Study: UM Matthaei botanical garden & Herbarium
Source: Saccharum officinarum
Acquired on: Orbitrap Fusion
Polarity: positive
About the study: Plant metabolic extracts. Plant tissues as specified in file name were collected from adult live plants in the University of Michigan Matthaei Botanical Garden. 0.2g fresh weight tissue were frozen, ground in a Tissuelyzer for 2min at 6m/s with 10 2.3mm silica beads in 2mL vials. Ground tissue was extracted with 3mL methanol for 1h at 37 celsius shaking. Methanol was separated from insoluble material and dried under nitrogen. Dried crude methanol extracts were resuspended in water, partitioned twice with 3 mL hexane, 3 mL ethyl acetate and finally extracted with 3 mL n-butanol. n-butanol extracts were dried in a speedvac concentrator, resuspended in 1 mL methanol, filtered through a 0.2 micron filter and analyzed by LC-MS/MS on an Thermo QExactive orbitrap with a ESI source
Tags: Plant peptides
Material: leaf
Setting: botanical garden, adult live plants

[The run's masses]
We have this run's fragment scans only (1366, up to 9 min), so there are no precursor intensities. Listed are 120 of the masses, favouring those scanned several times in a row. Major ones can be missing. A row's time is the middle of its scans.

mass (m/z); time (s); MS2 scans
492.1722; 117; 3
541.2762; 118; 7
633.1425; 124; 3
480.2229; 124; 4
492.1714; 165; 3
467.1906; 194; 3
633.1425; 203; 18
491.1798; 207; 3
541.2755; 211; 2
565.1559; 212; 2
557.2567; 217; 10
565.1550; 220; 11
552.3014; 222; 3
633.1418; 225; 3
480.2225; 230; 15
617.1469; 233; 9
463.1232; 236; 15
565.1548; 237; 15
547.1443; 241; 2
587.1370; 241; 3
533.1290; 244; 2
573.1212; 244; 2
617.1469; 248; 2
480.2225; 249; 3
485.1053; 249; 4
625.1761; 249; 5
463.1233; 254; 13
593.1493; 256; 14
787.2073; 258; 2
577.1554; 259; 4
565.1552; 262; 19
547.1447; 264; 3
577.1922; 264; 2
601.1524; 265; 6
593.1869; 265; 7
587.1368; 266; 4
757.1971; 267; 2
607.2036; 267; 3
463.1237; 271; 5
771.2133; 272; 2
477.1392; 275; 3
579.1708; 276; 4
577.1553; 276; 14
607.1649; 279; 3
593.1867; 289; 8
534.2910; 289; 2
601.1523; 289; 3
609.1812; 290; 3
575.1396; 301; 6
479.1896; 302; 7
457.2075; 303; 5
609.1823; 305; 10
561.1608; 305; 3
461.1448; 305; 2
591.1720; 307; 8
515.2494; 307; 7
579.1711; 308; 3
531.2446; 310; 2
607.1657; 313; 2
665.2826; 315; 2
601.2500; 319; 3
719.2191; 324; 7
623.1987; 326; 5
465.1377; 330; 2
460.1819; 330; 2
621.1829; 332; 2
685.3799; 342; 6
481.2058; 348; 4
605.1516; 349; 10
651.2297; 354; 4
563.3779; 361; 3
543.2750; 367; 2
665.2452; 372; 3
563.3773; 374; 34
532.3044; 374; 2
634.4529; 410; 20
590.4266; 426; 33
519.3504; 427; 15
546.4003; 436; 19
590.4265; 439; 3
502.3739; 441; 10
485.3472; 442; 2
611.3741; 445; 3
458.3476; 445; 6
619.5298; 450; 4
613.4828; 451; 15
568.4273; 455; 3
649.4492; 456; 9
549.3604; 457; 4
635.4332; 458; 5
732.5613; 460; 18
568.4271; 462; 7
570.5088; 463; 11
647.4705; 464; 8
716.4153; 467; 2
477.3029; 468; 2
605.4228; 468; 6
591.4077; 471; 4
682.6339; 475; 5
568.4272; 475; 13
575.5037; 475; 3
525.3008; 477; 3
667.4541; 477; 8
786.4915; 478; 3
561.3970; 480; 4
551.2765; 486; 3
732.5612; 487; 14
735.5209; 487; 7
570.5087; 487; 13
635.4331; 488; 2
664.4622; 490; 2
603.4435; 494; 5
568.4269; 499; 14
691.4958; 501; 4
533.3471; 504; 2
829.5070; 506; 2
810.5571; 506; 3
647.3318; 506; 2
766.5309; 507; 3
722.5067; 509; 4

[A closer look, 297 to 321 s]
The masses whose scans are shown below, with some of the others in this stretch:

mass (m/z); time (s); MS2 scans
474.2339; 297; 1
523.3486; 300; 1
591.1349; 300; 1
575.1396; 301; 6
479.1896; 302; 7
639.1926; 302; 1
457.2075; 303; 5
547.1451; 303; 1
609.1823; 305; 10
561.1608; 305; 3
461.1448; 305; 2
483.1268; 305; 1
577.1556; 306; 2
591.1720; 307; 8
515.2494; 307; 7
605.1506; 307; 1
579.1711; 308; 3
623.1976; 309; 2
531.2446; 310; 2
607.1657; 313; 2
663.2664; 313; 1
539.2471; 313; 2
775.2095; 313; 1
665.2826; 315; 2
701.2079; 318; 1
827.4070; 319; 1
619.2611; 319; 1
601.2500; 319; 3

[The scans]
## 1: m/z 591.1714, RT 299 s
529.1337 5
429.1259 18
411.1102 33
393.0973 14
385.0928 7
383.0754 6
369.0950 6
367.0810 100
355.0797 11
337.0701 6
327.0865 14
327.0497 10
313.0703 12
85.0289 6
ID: Composition C28H31O14+; not identified further. Confidence 1.00.

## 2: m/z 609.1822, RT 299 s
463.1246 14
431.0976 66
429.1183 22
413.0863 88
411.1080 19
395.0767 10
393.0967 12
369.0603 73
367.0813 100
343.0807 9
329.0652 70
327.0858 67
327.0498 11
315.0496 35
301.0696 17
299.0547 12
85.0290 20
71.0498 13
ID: Likely formula C28H32O15 ([M+H]+, ion C28H33O15+). Confidence 0.92.

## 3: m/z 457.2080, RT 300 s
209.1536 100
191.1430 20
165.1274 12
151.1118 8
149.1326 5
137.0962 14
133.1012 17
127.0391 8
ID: Assigned ions: 209.1536 C13H21O2+, 191.1430 C13H19O+, 165.1274 C11H17O+, 137.0962 C9H13O+, 133.1012 C10H13+, 127.0391 C6H7O3+. Composition C22H33O10+; not identified further. Confidence 1.00. Class: Fatty Acyls.

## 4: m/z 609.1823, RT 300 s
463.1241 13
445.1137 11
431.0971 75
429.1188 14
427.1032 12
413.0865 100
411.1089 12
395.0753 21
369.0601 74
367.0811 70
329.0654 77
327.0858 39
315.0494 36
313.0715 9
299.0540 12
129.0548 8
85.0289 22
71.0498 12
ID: Likely formula C28H32O15 ([M+H]+, ion C28H33O15+). Confidence 0.92.

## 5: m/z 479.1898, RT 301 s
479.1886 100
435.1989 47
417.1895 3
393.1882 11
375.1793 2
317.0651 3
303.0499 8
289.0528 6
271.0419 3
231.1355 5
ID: Likely formula C22H32O10 ([M+Na]+, ion C22H32NaO10+). Confidence 0.96.
Structure candidates for C22H32O10 [M+Na]+, most likely first:
  CC1=CC(=O)CC(C)(C)C1C=CC(C)OC1OC(COC(=O)CC(=O)O)C(O)C(O)C1O (in silico) (0.16)
  none of these (0.84)

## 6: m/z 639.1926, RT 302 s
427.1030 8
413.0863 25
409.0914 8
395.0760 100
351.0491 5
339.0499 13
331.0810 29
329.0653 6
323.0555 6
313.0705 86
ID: Assigned ions: 427.1030 C22H19O9+, 413.0863 C21H17O9+, 339.0499 C18H11O7+, 331.0810 C17H15O7+, 323.0555 C18H11O6+, 313.0705 C17H13O6+. Tentative composition C29H35O16+. Confidence 0.83.

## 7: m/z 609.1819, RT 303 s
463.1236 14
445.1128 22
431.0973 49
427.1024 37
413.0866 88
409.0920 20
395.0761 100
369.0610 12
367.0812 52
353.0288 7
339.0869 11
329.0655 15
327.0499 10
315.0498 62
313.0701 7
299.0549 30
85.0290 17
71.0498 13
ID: Precursor loses C6H10O4 to 463.1236. Fragments: 431.0973 C21H19O10+, 427.1024 C22H19O9+, 413.0866 C21H17O9+, 367.0812 C20H15O7+, 315.0498 C16H11O7+, 299.0549 C16H11O6+. Likely formula C28H32O15 ([M+H]+, ion C28H33O15+). Confidence 0.99. Class: Flavonoids.

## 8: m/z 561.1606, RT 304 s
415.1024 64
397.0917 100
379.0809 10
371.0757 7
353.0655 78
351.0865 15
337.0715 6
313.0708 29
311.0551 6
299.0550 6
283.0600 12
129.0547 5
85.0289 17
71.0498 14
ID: Precursor loses C6H10O4 to 415.1024. Fragment formulas: 415.1024 C21H19O9+, 397.0917 C21H17O8+, 353.0655 C19H13O7+, 351.0865 C20H15O6+, 313.0708 C17H13O6+, 85.0289 C4H5O2+. [M+H]+ of C27H28O13; probably cassiaoccidentalin A, CC1OC(c2c(O)cc3oc(-c4ccc(O)cc4)cc(=O)c3c2O)C(OC2OC(C)C(O)C(O)C2O)C(=O)C1O or a near isomer. Confidence 0.86. Class: Flavonoids.

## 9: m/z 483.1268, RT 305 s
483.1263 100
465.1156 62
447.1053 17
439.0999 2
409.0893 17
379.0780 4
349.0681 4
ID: Precursor loses H2O to 465.1156, 2 H2O to 447.1053. Tentative composition C25H23O10+. May be an in-source fragment.

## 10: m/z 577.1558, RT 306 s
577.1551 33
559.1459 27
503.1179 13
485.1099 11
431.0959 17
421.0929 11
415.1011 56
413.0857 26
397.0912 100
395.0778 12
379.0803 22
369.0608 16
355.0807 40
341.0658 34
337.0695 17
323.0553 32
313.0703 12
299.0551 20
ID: Likely formula C27H28O14 ([M+H]+, ion C27H29O14+). Confidence 0.84.

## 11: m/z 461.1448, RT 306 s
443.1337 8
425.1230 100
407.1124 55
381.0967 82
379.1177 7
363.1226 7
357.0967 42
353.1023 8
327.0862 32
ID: Composition C23H25O10+; not identified further. Confidence 1.00.

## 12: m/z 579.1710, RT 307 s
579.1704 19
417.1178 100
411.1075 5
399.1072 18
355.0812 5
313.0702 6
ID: Likely formula C27H30O14 ([M+H]+, ion C27H31O14+). Confidence 0.97. Class: Flavonoids.

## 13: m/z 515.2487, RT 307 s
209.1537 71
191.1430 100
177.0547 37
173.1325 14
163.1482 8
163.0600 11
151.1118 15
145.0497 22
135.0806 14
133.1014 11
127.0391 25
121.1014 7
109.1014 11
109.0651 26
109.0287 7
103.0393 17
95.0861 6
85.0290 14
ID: Assigned ions: 209.1537 C13H21O2+, 191.1430 C13H19O+, 177.0547 C10H9O3+, 145.0497 C6H9O4+, 127.0391 C6H7O3+, 109.0651 C7H9O+. Composition C25H39O11+; not identified further. Confidence 1.00.

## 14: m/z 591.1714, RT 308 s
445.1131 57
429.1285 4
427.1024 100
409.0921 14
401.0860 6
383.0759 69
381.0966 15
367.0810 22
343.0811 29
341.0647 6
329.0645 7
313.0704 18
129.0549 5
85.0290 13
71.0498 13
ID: Assigned ions: 427.1024 C22H19O9+, 383.0759 C20H15O8+. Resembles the [M+H]+ spectrum of Cassiaoccidentalin A (CC1OC(c2c(O)cc3oc(-c4ccc(O)cc4)cc(=O)c3c2O)C(OC2OC(C)C(O)C(O)C2O)C(=O)C1O, m/z 561.1603); the precursor differs by +CH2O. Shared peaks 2, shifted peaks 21. So [M+H]+ of C28H30O14. The scaffold is a hypothesis.

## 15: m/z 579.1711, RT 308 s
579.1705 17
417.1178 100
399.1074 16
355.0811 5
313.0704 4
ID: Likely formula C27H30O14 ([M+H]+, ion C27H31O14+). Confidence 0.99. Class: Flavonoids.

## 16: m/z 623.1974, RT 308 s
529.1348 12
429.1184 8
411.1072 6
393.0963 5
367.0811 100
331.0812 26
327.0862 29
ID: Likely formula C29H34O15 ([M+H]+, ion C29H35O15+). Confidence 0.94.

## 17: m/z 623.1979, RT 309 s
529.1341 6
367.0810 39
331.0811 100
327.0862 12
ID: Fragments: 529.1341 C26H25O12+, 367.0810 C20H15O7+, 331.0811 C17H15O7+, 327.0862 C18H15O6+. Likely formula C29H34O15 ([M+H]+, ion C29H35O15+). Confidence 0.92.

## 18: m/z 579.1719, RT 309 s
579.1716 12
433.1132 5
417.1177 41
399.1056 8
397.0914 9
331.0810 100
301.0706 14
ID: Fragments: 417.1177 C21H21O9+, 331.0810 C17H15O7+. Likely formula C27H30O14 ([M+H]+, ion C27H31O14+). Confidence 0.91. Class: Flavonoids.
Structure candidates for C27H30O14 [M+H]+, most likely first:
  Vitexin-2''-O-rhamnoside, CC1OC(OC2C(c3c(O)cc(O)c4c(=O)cc(-c5ccc(O)cc5)oc34)OC(CO)C(O)C2O)C(O)C(O)C1O (0.07)
  CC1OC(OC2C(c3c(O)cc(O)c4c(=O)cc(-c5ccc(O)c(O)c5)oc34)OC(C)C(O)C2O)C(O)C(O)C1O (in silico) (0.03)
  none of these (0.90)

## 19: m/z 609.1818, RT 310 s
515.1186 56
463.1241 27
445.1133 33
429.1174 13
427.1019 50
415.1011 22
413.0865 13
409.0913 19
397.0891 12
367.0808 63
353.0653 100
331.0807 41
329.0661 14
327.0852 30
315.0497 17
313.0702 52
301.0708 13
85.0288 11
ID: Likely formula C28H32O15 ([M+H]+, ion C28H33O15+). Confidence 0.95.

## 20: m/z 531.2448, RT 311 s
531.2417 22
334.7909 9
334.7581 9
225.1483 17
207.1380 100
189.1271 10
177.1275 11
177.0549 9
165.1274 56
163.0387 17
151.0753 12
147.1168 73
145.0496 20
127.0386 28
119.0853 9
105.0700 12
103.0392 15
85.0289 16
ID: Fragment formulas: 207.1380 C13H19O2+, 165.1274 C11H17O+, 147.1168 C11H15+, 127.0386 C6H7O3+. Composition C25H39O12+; not identified further. Confidence 0.99.

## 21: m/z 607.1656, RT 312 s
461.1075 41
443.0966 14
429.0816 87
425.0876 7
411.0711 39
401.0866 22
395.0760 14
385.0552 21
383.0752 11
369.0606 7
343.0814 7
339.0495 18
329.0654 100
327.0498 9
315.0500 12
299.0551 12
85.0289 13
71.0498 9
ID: Assigned ions: 461.1075 C22H21O11+, 429.0816 C21H17O10+, 411.0711 C21H15O9+, 329.0654 C17H13O7+. Likely formula C28H30O15 ([M+H]+, ion C28H31O15+). Confidence 0.99.

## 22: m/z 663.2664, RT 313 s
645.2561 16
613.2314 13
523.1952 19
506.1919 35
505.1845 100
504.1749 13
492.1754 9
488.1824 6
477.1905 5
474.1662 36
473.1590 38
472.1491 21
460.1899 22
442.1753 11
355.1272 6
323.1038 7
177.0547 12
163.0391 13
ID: Precursor loses H2O to 645.2561, C8H13NO5 to 460.1899. Assigned ions: 506.1919 C27H28N3O7+, 474.1662 C26H24N3O6+, 473.1590 C28H25O7+. Tentative composition C34H39N4O10+. Confidence 0.50.

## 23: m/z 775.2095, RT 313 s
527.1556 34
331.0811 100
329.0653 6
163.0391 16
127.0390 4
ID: Assigned ions: 527.1556 C27H27O11+, 331.0811 C17H15O7+, 163.0391 C9H7O3+. [M+H]+ of C36H38O19; probably COc1cc(C(O)C(CO)Oc2c(OC)cc(-c3cc(=O)c4c(O)cc(OC5OC(COC(=O)CC(=O)O)C(O)C(O)C5O)cc4o3)cc2OC)ccc1O or a near isomer. Confidence 0.83.
Structure candidates for C36H38O19 [M+H]+, most likely first:
  COc1cc(C(O)C(CO)Oc2c(OC)cc(-c3cc(=O)c4c(O)cc(OC5OC(COC(=O)CC(=O)O)C(O)C(O)C5O)cc4o3)cc2OC)ccc1O (0.47)
  none of these (0.53)

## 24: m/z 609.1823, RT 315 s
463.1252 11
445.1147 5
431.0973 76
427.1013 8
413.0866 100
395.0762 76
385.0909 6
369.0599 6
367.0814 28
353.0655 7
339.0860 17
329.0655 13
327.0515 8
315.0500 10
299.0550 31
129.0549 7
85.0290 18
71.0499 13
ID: Assigned ions: 431.0973 C21H19O10+, 413.0866 C21H17O9+, 299.0550 C16H11O6+. Likely formula C28H32O15 ([M+H]+, ion C28H33O15+). Confidence 0.99. Class: Flavonoids.

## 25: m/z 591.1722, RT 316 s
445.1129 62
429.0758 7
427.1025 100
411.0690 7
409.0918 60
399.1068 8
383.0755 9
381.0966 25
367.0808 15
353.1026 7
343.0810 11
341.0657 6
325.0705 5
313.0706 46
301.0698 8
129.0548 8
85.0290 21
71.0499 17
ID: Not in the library, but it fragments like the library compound (CC1OC(c2c(O)cc3oc(-c4ccc(O)cc4)cc(=O)c3c2O)C(OC2OC(C)C(O)C(O)C2O)C(O)C1=O) offset by +30.0106 = +CH2O. 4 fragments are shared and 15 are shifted. Likely C28H30O14, observed as [M+H]+. The scaffold is a hypothesis.

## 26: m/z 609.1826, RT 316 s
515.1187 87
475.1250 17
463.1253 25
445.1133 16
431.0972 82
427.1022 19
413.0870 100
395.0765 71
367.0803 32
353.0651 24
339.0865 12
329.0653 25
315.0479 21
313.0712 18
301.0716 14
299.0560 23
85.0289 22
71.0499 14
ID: Likely formula C28H32O15 ([M+H]+, ion C28H33O15+). Confidence 0.96. Class: Flavonoids.

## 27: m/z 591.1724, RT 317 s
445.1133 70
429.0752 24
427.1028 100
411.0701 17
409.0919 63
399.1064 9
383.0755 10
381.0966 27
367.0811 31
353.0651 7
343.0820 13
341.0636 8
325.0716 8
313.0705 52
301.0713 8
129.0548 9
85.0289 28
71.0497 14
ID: Likely formula C28H30O14 ([M+H]+, ion C28H31O14+). Confidence 0.92. Class: Flavonoids.
Structure candidates for C28H30O14 [M+H]+, most likely first:
  COc1cc(-c2cc(=O)c3c(O)c(C4OC(C)C(O)C(=O)C4OC4OC(C)C(O)C(O)C4O)c(O)cc3o2)ccc1O (in silico) (0.12)
  none of these (0.88)

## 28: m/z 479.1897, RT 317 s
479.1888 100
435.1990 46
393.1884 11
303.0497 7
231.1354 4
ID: Likely formula C22H32O10 ([M+Na]+, ion C22H32NaO10+). Confidence 0.95.
Structure candidates for C22H32O10 [M+Na]+, most likely first:
  CC1=CC(=O)CC(C)(C)C1C=CC(C)OC1OC(COC(=O)CC(=O)O)C(O)C(O)C1O (in silico) (0.16)
  none of these (0.84)

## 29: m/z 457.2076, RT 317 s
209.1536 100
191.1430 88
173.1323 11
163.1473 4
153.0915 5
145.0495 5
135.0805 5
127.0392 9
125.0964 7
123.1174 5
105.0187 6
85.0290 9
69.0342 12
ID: This mass peaks at the same time as that of scan 5, and together they fit one molecule, C22H32O10, as [M+Na]+ there and [M+H]+ here. That would make the ion C22H33O10+.

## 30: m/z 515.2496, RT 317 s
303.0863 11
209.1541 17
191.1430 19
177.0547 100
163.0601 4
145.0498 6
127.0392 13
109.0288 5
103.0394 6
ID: Composition C25H39O11+; not identified further. Confidence 0.98.
Structure candidates for C25H38O11 [M+H]+, most likely first:
  CC1=CC(=O)CC(C)(C)C1C=CC(C)OC1OC(CO)C(O)C(OC(=O)CC(C)(O)CC(=O)O)C1O (in silico) (0.07)
  CC1=CC(=O)CC(C)(C)C1C=CC(C)OC1OC(COC(=O)CC(C)(O)CC(=O)O)C(O)C(O)C1O (in silico) (0.06)
  none of these (0.87)

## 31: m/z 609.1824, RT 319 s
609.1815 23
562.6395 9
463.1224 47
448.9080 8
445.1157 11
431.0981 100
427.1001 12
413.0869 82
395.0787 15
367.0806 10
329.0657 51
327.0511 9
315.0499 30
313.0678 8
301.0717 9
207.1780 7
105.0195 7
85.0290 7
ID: Assigned ions: 463.1224 C22H23O11+, 445.1157 C22H21O10+, 431.0981 C21H19O10+, 413.0869 C21H17O9+, 329.0657 C17H13O7+, 315.0499 C16H11O7+. Likely formula C28H32O15 ([M+H]+, ion C28H33O15+). Confidence 0.97. Class: Flavonoids.

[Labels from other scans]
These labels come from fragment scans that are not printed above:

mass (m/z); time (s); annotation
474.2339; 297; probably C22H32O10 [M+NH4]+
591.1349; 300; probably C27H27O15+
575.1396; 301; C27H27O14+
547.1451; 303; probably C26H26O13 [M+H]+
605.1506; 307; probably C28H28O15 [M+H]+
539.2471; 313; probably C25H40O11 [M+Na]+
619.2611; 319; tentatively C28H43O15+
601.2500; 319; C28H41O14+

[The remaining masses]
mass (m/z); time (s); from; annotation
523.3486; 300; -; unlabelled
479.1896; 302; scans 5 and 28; probably C22H32O10 [M+Na]+
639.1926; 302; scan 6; tentatively C29H35O16+
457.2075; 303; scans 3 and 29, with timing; probably [M+H]+ of the molecule that gives 479.1896 (C22H32O10)
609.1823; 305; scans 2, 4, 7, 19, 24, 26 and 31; probably C28H32O15 [M+H]+
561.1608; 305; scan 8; likely cassiaoccidentalin A or an isomer, C27H28O13 [M+H]+
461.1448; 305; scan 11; C23H25O10+
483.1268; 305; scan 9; tentatively C25H23O10+
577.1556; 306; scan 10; probably C27H28O14 [M+H]+
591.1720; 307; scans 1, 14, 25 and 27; probably C28H30O14 [M+H]+
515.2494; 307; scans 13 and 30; C25H39O11+
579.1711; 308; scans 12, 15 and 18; probably C27H30O14 [M+H]+
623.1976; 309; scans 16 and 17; probably C29H34O15 [M+H]+
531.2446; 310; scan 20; C25H39O12+
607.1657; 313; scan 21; probably C28H30O15 [M+H]+
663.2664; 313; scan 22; tentatively C34H39N4O10+
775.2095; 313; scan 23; likely COc1cc(C(O)C(CO)Oc2c(OC)cc(-c3cc(=O)c4c(O)cc(OC5OC(COC(=O)CC(=O)O)C(O)C(O)C5O)cc4o3)cc2OC)ccc1O or an isomer, C36H38O19 [M+H]+
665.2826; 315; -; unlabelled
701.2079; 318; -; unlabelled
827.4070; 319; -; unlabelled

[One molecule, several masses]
- At 302 s, 2 masses probably come from one molecule, C22H32O10: 479.1896 [M+Na]+ and 457.2075 [M+H]+.